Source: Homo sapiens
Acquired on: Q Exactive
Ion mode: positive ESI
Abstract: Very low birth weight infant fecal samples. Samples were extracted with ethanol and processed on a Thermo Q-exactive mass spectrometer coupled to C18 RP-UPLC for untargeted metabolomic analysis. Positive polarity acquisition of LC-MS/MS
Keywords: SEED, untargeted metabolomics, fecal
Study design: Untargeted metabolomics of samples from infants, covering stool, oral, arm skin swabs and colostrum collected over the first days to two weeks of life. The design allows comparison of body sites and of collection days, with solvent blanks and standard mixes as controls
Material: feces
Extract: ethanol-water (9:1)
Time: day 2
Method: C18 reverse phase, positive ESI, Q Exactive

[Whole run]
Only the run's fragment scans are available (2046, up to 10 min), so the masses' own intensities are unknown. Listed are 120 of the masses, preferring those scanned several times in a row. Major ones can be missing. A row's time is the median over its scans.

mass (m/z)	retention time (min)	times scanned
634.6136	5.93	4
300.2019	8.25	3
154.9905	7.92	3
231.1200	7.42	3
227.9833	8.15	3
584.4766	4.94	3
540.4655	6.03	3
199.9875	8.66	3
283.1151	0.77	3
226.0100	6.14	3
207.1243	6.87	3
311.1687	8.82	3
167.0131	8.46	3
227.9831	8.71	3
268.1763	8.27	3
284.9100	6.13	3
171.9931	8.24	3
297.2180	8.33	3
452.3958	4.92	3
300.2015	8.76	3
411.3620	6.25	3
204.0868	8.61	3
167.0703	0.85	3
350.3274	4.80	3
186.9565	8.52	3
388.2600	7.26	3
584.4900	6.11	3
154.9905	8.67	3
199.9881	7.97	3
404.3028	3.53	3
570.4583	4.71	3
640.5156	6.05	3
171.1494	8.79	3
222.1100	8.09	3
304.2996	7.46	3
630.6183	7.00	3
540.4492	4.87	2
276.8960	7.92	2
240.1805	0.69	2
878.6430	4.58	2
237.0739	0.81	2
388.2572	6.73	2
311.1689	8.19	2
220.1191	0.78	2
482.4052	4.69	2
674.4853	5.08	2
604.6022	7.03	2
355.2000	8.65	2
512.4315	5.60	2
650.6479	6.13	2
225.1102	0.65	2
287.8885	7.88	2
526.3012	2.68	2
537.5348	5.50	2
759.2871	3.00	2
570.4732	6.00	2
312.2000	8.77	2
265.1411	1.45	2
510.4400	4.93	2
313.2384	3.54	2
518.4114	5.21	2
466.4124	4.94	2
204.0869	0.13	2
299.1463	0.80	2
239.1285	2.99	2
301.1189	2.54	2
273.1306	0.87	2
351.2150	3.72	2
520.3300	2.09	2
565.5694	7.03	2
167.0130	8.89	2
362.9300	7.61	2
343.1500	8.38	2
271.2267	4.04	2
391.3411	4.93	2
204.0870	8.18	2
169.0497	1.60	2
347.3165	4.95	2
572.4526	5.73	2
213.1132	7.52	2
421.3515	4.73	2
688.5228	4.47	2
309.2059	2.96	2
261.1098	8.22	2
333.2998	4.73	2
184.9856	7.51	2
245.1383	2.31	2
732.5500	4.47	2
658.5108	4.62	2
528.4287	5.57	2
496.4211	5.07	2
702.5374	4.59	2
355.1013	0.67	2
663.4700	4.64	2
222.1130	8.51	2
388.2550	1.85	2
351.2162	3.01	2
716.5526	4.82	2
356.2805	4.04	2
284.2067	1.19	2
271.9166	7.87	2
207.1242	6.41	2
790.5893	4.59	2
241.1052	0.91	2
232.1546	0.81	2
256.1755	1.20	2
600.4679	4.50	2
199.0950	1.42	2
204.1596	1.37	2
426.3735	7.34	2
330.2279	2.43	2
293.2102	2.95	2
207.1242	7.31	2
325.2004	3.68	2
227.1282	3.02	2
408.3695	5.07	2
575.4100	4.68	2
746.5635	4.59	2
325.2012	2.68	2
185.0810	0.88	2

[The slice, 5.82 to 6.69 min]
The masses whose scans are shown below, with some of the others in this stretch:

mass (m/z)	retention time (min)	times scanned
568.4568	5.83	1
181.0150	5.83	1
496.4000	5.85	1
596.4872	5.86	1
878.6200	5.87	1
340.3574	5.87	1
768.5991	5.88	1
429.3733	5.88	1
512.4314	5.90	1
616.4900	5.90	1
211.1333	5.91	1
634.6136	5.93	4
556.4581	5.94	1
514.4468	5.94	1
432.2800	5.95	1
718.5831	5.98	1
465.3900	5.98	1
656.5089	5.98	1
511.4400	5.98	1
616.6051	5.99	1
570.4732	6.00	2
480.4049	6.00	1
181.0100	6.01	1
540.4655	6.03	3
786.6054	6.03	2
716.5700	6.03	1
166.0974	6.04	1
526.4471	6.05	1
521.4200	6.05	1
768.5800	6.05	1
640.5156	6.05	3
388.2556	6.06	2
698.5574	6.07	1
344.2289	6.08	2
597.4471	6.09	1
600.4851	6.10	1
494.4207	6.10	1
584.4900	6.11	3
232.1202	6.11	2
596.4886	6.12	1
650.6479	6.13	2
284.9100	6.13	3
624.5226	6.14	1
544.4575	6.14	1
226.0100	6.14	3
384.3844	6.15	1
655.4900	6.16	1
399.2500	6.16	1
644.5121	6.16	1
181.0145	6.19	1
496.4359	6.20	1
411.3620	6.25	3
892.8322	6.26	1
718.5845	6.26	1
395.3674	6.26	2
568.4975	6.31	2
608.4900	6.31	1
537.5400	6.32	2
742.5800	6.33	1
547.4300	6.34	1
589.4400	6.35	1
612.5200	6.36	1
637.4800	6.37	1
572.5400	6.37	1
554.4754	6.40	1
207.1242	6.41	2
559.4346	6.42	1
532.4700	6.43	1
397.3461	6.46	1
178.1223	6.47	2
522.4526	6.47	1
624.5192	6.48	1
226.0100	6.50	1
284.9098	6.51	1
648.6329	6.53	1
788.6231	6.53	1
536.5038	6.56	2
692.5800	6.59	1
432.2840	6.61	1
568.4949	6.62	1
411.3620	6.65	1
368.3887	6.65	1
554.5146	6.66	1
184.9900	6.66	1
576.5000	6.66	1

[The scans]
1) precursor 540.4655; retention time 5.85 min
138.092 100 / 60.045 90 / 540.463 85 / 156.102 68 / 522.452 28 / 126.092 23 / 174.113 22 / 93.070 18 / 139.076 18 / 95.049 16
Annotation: Candidate ion formulas, none certain: C32H62NO5+, score 0.81. Top candidate: [M+H]+ of C32H61NO5. Under C32H62NO5+: assigned ions: 522.452 C32H60NO4+, 156.102 C8H14NO2+, 138.092 C8H12NO+, 60.045 C2H6NO+. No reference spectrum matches.

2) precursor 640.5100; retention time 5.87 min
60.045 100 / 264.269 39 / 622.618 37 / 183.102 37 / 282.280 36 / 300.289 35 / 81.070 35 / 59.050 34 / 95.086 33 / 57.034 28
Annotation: Fragments with one fitting formula: 95.086 C7H11+, 81.070 C6H9+, 60.045 C2H6NO+, 59.050 C3H7O+, 57.034 C3H5O+. Formula: undetermined. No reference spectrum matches.

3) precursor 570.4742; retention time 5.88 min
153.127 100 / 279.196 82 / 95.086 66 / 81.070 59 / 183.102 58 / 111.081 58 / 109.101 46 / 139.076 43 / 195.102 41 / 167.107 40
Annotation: The ion is C33H64NO6+. Likely class: Glycerolipids. This scan alone may not settle the call.

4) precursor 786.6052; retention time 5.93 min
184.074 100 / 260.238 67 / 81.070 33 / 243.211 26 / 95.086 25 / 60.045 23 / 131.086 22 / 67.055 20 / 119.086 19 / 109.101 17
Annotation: Lipid: PC 36:2 (C44H84NO8P, [M+H]+).

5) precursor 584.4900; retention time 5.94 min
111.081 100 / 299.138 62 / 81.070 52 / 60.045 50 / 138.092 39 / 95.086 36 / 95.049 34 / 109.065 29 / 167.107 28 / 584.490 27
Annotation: Assigned ions: 138.092 C8H12NO+, 111.081 C7H11O+, 95.086 C7H11+, 95.049 C6H7O+, 81.070 C6H9+, 60.045 C2H6NO+. Ion C34H66NO6+; neutral C34H65NO6, RDBE 3; structure open.

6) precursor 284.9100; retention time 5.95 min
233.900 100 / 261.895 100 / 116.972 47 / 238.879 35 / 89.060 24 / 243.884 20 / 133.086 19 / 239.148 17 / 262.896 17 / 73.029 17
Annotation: Reads as inorganic or metal-containing ion.

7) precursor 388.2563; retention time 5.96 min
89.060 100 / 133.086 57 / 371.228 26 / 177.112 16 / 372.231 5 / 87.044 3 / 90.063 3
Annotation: Fragment formulas: 371.228 C16H35O9+, 177.112 C8H17O4+, 133.086 C6H13O3+, 89.060 C4H9O2+. [M+NH4]+ of C16H34O9: Octaethylene glycol, OCCOCCOCCOCCOCCOCCOCCOCCO.
Chance of each structure for C16H34O9 [M+NH4]+:
  Octaethylene glycol, OCCOCCOCCOCCOCCOCCOCCOCCO, p=90%
  not listed, p=10%

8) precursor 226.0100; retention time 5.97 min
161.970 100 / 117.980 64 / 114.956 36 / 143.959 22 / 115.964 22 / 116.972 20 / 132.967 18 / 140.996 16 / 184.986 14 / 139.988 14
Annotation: Reads as inorganic or metal-containing ion.

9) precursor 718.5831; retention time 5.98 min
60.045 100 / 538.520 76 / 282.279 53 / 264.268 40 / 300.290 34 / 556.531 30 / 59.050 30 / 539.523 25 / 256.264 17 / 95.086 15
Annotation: Peaks explained: 556.531 C34H70NO4+, 538.520 C34H68NO3+, 300.290 C18H38NO2+, 282.279 C18H36NO+, 264.268 C18H34N+, 60.045 C2H6NO+. Ion C40H80NO9+, likely [M+H]+ of C40H79NO9; structure open.

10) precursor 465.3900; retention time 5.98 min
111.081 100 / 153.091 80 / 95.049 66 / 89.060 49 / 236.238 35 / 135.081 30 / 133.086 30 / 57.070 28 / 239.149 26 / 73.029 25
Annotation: Fragments with one fitting formula: 89.060 C4H9O2+, 73.029 C3H5O2+, 57.070 C4H9+. Possible markers: 89.060 (polyethylene glycol unit). Formula: undetermined. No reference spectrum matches.

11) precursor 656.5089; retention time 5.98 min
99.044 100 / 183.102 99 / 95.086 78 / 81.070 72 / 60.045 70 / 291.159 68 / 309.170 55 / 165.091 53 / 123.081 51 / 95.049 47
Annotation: Fragments: 183.102 C10H15O3+, 99.044 C5H7O2+, 95.086 C7H11+. The ion is C37H70NO8+.

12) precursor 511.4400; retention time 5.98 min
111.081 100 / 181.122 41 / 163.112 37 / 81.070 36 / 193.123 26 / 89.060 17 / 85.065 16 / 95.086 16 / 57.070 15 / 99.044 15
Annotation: Fragments with one fitting formula: 95.086 C7H11+, 89.060 C4H9O2+, 81.070 C6H9+, 57.070 C4H9+. Possible markers: 89.060 (polyethylene glycol unit). Formula: undetermined. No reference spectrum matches.

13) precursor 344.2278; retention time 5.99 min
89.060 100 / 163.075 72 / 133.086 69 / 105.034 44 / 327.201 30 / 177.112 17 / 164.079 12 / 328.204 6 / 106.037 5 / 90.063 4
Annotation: Losses from the precursor: NH3 to 327.201. Assigned product ions: 163.075 C10H11O2+, 133.086 C6H13O3+, 105.034 C7H5O+, 89.060 C4H9O2+. [M+NH4]+ of C14H30O8, probably heptaethylene glycol, OCCOCCOCCOCCOCCOCCOCCO.
Chance of each structure for C14H30O8 [M+NH4]+:
  heptaethylene glycol, OCCOCCOCCOCCOCCOCCOCCO, p=89%
  not listed, p=11%

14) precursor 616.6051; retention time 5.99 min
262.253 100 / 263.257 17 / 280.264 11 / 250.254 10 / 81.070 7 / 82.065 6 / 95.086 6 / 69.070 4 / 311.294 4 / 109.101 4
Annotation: Fragment formulas: 280.264 C18H34NO+, 262.253 C18H32N+, 250.254 C17H32N+. A weak lead: Cer 41:2;O2, C41H79NO3, [M+H-H2O]+.

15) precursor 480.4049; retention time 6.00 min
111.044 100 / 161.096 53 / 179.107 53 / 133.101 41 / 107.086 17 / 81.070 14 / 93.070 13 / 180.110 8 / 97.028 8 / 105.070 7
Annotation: Fragments: 179.107 C11H15O2+, 161.096 C11H13O+, 133.101 C10H13+, 111.044 C6H7O2+, 107.086 C8H11+, 81.070 C6H9+. Ion C29H54NO4+, likely [M+NH4]+ of C29H50O4; structure open.

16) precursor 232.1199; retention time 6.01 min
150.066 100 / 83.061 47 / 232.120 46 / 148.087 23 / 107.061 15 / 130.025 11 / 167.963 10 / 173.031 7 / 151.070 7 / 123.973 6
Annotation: Peaks explained: 150.066 C7H8N3O+, 83.061 C4H7N2+. Ion C11H14N5O+, likely [M+H]+ of C11H13N5O; structure open.

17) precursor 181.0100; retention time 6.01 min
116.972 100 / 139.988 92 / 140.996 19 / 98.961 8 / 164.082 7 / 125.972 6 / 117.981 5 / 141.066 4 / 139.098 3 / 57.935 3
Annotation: Reads as inorganic or metal-containing ion. This scan alone may not settle the call.

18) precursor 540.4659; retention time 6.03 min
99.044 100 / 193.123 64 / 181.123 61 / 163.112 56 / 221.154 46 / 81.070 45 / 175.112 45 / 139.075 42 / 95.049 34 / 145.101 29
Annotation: Fragments with one fitting formula: 145.101 C11H13+, 81.070 C6H9+. Candidate ion formulas, none certain: C32H62NO5+, score 0.35. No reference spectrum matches.

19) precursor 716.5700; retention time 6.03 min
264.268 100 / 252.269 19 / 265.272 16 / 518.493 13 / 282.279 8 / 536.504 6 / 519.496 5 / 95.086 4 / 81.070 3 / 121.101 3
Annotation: Fragments: 518.493 C34H64NO2+, 282.279 C18H36NO+, 264.268 C18H34N+, 252.269 C17H34N+. Probably HexCer 34:1;O3, C40H77NO9, as [M+H]+.

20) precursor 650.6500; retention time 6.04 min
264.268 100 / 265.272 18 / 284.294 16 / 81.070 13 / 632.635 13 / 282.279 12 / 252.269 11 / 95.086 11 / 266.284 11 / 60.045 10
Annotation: Fragments: 284.294 C18H38NO+, 264.268 C18H34N+, 81.070 C6H9+. A weak lead: Cer 42:1;O2, C42H83NO3, [M+H]+.

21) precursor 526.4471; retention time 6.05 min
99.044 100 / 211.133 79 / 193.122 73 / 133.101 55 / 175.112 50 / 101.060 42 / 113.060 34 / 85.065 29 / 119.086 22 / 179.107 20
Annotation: Candidate ion formulas, none certain: C31H60NO5+, score 0.78. Under C31H60NO5+: assigned ions: 211.133 C12H19O3+, 193.122 C12H17O2+, 99.044 C5H7O2+. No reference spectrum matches.

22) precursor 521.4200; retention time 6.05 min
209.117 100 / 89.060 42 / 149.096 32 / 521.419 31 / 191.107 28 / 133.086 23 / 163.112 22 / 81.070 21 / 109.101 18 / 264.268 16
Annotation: Fragments with one fitting formula: 109.101 C8H13+, 89.060 C4H9O2+, 81.070 C6H9+. Possible markers: 89.060 (polyethylene glycol unit). Formula: undetermined. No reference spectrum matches.

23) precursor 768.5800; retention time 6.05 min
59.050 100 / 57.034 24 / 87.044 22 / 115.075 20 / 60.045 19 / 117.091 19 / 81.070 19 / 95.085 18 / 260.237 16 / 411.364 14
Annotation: Fragments with one fitting formula: 87.044 C4H7O2+, 81.070 C6H9+, 60.045 C2H6NO+, 59.050 C3H7O+, 57.034 C3H5O+. Formula: undetermined. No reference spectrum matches.

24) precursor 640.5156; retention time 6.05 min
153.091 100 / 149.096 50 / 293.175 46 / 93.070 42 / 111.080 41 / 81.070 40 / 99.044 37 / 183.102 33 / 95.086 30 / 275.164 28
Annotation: Ion C37H70NO7+, likely [M+NH4]+ of C37H66O7; structure open. This scan alone may not settle the call.

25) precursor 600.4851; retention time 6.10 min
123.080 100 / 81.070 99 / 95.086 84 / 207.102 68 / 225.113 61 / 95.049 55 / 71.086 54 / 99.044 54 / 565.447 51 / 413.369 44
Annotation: Peaks explained: 123.080 C8H11O+, 95.086 C7H11+, 81.070 C6H9+. Ion C34H66NO7+, likely [M+NH4]+ of C34H62O7; structure open. Likely class: Glycerolipids.

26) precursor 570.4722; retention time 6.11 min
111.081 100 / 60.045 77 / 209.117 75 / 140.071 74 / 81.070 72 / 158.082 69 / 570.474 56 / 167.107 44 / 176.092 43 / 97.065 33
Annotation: Fragment formulas: 111.081 C7H11O+, 60.045 C2H6NO+. C33H64NO6+ fits the precursor's mass; [M+H]+ of C33H63NO6. Structure not assigned.

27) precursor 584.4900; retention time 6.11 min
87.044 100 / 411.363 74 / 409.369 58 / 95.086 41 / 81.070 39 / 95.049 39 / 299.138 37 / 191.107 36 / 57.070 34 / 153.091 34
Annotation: Peaks explained: 409.369 C26H49O3+, 191.107 C12H15O2+, 95.086 C7H11+, 95.049 C6H7O+, 87.044 C4H7O2+, 81.070 C6H9+. Best ion formula, uncertain: C34H66NO6+.

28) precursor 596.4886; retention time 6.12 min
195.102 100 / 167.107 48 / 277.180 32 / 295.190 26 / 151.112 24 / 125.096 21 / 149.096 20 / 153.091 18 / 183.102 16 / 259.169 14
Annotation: Assigned ions: 295.190 C17H27O4+, 277.180 C17H25O3+, 195.102 C11H15O3+, 167.107 C10H15O2+. Ion C35H66NO6+, likely [M+NH4]+ of C35H62O6; structure open.

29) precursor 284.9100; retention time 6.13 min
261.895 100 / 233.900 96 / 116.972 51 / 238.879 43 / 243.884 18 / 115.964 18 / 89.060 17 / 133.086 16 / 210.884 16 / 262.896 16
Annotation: Reads as inorganic or metal-containing ion.

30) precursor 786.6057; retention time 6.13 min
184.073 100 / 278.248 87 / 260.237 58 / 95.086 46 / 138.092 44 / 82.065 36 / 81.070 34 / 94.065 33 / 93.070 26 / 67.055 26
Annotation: Assigned product ions: 278.248 C18H32NO+, 260.237 C18H30N+, 184.073 C5H15NO4P+, 95.086 C7H11+. Level 3: PC 36:2 | C44H84NO8P | [M+H]+.

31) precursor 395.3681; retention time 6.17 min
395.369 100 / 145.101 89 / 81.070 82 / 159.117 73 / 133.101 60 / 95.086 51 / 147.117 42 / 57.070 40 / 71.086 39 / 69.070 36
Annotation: Peaks explained: 159.117 C12H15+, 145.101 C11H13+, 133.101 C10H13+, 81.070 C6H9+. Ion C29H47+, likely [M+H-2H2O]+ of C29H50O2; structure open.

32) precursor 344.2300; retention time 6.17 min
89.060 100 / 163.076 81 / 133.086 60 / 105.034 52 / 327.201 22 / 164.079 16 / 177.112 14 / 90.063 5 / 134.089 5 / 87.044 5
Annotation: Peaks explained: 327.201 C14H31O8+, 177.112 C8H17O4+, 163.076 C10H11O2+, 133.086 C6H13O3+, 105.034 C7H5O+, 89.060 C4H9O2+. [M+NH4]+ of C14H30O8, probably heptaethylene glycol, OCCOCCOCCOCCOCCOCCOCCO.
Chance of each structure for C14H30O8 [M+NH4]+:
  heptaethylene glycol, OCCOCCOCCOCCOCCOCCOCCO, p=89%
  not listed, p=11%

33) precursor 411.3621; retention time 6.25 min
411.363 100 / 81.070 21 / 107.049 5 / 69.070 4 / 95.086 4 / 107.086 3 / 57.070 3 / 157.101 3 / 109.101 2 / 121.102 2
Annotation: The ion is C29H47O+.

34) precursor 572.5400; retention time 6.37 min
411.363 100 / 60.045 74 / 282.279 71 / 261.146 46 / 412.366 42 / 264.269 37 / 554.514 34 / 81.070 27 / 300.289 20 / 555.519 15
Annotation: Peaks explained: 300.289 C18H38NO2+, 282.279 C18H36NO+, 264.269 C18H34N+, 81.070 C6H9+, 60.045 C2H6NO+. Cer 18:1;O2/20:2, C38H71NO3, [M+H-H2O]+; ceramide by its class-specific fragments.

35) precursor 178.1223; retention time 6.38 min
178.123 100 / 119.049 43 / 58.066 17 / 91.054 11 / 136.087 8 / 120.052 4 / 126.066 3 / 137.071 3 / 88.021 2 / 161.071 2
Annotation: Peaks explained: 119.049 C8H7O+, 91.054 C7H7+, 58.066 C3H8N+. The ion is C11H16NO+.
Chance of each structure for C11H16NO [M]+:
  (2-formylphenyl)methyl-trimethylazanium, C[N+](C)(C)Cc1ccccc1C=O, p=8%
  (3-formylphenyl)methyl-trimethylazanium, C[N+](C)(C)Cc1cccc(C=O)c1, p=5%
  not listed, p=87%

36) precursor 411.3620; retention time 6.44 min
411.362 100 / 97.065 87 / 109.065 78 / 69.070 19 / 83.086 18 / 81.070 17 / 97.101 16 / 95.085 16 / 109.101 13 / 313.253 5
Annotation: Ion C29H47O+, likely [M+H]+ of C29H46O; structure open.
Chance of each structure for C29H46O [M+H]+:
  Stigmasta-4,22-dien-3-one, CCC(C=CC(C)C1CCC2C3CCC4=CC(=O)CCC4(C)C3CCC12C)C(C)C, p=21%
  C=C(CCC(C)C1CCC2C3CCC4=CC(=O)CCC4(C)C3CCC12C)C(C)CC, p=3%
  not listed, p=76%

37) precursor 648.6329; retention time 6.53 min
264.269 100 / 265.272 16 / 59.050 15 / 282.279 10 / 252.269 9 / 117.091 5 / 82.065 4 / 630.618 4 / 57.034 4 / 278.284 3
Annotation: Fragments: 264.269 C18H34N+, 59.050 C3H7O+. Lipid: Cer 18:1;O2/24:1 (C42H81NO3, [M+H]+). Double-bond positions are not determined.

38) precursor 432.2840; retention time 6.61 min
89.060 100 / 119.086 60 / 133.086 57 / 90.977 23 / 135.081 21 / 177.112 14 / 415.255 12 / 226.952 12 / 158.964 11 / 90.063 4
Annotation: Assigned product ions: 133.086 C6H13O3+, 119.086 C9H11+, 89.060 C4H9O2+. [M+NH4]+ of C18H38O10: Nonaethylene glycol, OCCOCCOCCOCCOCCOCCOCCOCCOCCO.
Chance of each structure for C18H38O10 [M+NH4]+:
  Nonaethylene glycol, OCCOCCOCCOCCOCCOCCOCCOCCOCCO, p=91%
  not listed, p=9%

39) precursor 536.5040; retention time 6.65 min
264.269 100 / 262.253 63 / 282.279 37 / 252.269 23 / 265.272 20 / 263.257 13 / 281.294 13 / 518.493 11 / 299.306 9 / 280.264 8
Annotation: Fragments: 264.269 C18H34N+, 262.253 C18H32N+. [M+H]+ of Cer 34:2;O2, C34H65NO3 (rule-based lipid annotation).

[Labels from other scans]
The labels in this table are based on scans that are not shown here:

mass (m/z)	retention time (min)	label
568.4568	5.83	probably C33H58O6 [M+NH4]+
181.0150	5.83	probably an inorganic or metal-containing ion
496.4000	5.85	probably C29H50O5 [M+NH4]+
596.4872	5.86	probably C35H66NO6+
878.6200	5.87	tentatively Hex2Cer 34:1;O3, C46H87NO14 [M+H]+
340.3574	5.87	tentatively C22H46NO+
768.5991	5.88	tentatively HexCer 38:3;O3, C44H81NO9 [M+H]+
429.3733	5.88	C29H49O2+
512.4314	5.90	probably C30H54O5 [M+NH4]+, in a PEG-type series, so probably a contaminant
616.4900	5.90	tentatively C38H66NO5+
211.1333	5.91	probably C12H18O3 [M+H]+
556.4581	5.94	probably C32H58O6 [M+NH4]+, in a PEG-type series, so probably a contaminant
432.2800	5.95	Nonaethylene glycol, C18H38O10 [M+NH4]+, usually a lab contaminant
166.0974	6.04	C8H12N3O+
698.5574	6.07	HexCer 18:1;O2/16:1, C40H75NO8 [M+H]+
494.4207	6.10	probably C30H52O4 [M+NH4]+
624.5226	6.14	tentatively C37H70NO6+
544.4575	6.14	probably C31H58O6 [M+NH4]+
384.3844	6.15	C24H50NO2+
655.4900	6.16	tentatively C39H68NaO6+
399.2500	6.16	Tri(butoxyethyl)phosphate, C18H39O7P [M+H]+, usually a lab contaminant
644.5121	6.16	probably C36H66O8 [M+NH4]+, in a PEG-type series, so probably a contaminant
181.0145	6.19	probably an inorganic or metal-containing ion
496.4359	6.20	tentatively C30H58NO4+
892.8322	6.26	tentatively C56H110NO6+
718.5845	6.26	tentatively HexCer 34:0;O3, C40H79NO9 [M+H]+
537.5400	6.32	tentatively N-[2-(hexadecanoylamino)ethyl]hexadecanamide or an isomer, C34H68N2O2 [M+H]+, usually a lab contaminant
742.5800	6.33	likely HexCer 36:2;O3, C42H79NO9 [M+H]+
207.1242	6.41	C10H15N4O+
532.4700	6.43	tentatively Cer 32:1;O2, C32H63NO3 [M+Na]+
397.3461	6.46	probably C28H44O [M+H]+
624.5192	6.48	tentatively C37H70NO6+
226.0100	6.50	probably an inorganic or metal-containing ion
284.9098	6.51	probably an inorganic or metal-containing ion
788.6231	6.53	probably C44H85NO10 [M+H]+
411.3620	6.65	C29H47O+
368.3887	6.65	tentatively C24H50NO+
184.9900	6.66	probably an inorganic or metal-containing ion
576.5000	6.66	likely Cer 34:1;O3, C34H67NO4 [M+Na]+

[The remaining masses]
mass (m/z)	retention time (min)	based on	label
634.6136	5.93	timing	probably [M+H]+ of the molecule that gives 616.6051 (tentatively Cer 41:2;O2)
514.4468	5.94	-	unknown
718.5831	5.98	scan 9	probably C40H79NO9 [M+H]+
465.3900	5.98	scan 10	unknown
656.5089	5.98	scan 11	C37H70NO8+
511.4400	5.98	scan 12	unknown
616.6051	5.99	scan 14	tentatively Cer 41:2;O2, C41H79NO3 [M+H-H2O]+
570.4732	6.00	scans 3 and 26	probably C33H63NO6 [M+H]+
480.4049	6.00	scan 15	probably C29H50O4 [M+NH4]+
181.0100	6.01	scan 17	probably an inorganic or metal-containing ion
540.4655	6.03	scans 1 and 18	unknown
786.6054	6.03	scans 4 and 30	PC 36:2, C44H84NO8P [M+H]+
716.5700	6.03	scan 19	likely HexCer 34:1;O3, C40H77NO9 [M+H]+
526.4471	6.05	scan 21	unknown
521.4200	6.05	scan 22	unknown
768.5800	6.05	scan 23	unknown
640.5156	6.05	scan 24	probably C37H66O7 [M+NH4]+
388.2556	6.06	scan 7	Octaethylene glycol, C16H34O9 [M+NH4]+, usually a lab contaminant
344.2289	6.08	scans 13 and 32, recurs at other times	likely heptaethylene glycol, C14H30O8 [M+NH4]+, usually a lab contaminant (perhaps background, or a peak's tail)
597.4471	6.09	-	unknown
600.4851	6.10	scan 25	probably C34H62O7 [M+NH4]+, in a PEG-type series, so probably a contaminant
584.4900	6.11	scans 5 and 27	C34H66NO6+
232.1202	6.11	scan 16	probably C11H13N5O [M+H]+
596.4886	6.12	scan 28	probably C35H62O6 [M+NH4]+
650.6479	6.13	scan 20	tentatively Cer 42:1;O2, C42H83NO3 [M+H]+
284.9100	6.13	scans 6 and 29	probably an inorganic or metal-containing ion
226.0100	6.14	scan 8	probably an inorganic or metal-containing ion
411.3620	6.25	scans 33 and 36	probably C29H46O [M+H]+
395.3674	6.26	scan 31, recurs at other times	probably C29H50O2 [M+H-2H2O]+ (perhaps background, or a peak's tail)
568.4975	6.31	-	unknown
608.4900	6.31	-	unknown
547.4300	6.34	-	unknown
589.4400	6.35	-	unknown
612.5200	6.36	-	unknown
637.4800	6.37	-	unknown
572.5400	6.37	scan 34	Cer 18:1;O2/20:2, C38H71NO3 [M+H-H2O]+
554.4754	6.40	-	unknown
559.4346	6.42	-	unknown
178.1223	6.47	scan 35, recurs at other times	C11H16NO+ (perhaps background, or a peak's tail)
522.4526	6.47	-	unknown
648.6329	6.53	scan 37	Cer 18:1;O2/24:1, C42H81NO3 [M+H]+
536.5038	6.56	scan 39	Cer 34:2;O2, C34H65NO3 [M+H]+
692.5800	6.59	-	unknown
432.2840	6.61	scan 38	Nonaethylene glycol, C18H38O10 [M+NH4]+, usually a lab contaminant
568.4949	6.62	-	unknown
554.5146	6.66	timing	probably [M+H]+ of the molecule that gives 576.5000 (likely Cer 34:1;O3)

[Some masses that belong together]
- At 5.99 min, 2 masses probably come from one molecule, tentatively Cer 41:2;O2 (C41H79NO3): 616.6051 [M+H-H2O]+ and 634.6136 [M+H]+.
- At 6.66 min, 2 masses probably come from one molecule, likely Cer 34:1;O3 (C34H67NO4): 576.5000 [M+Na]+ and 554.5146 [M+H]+.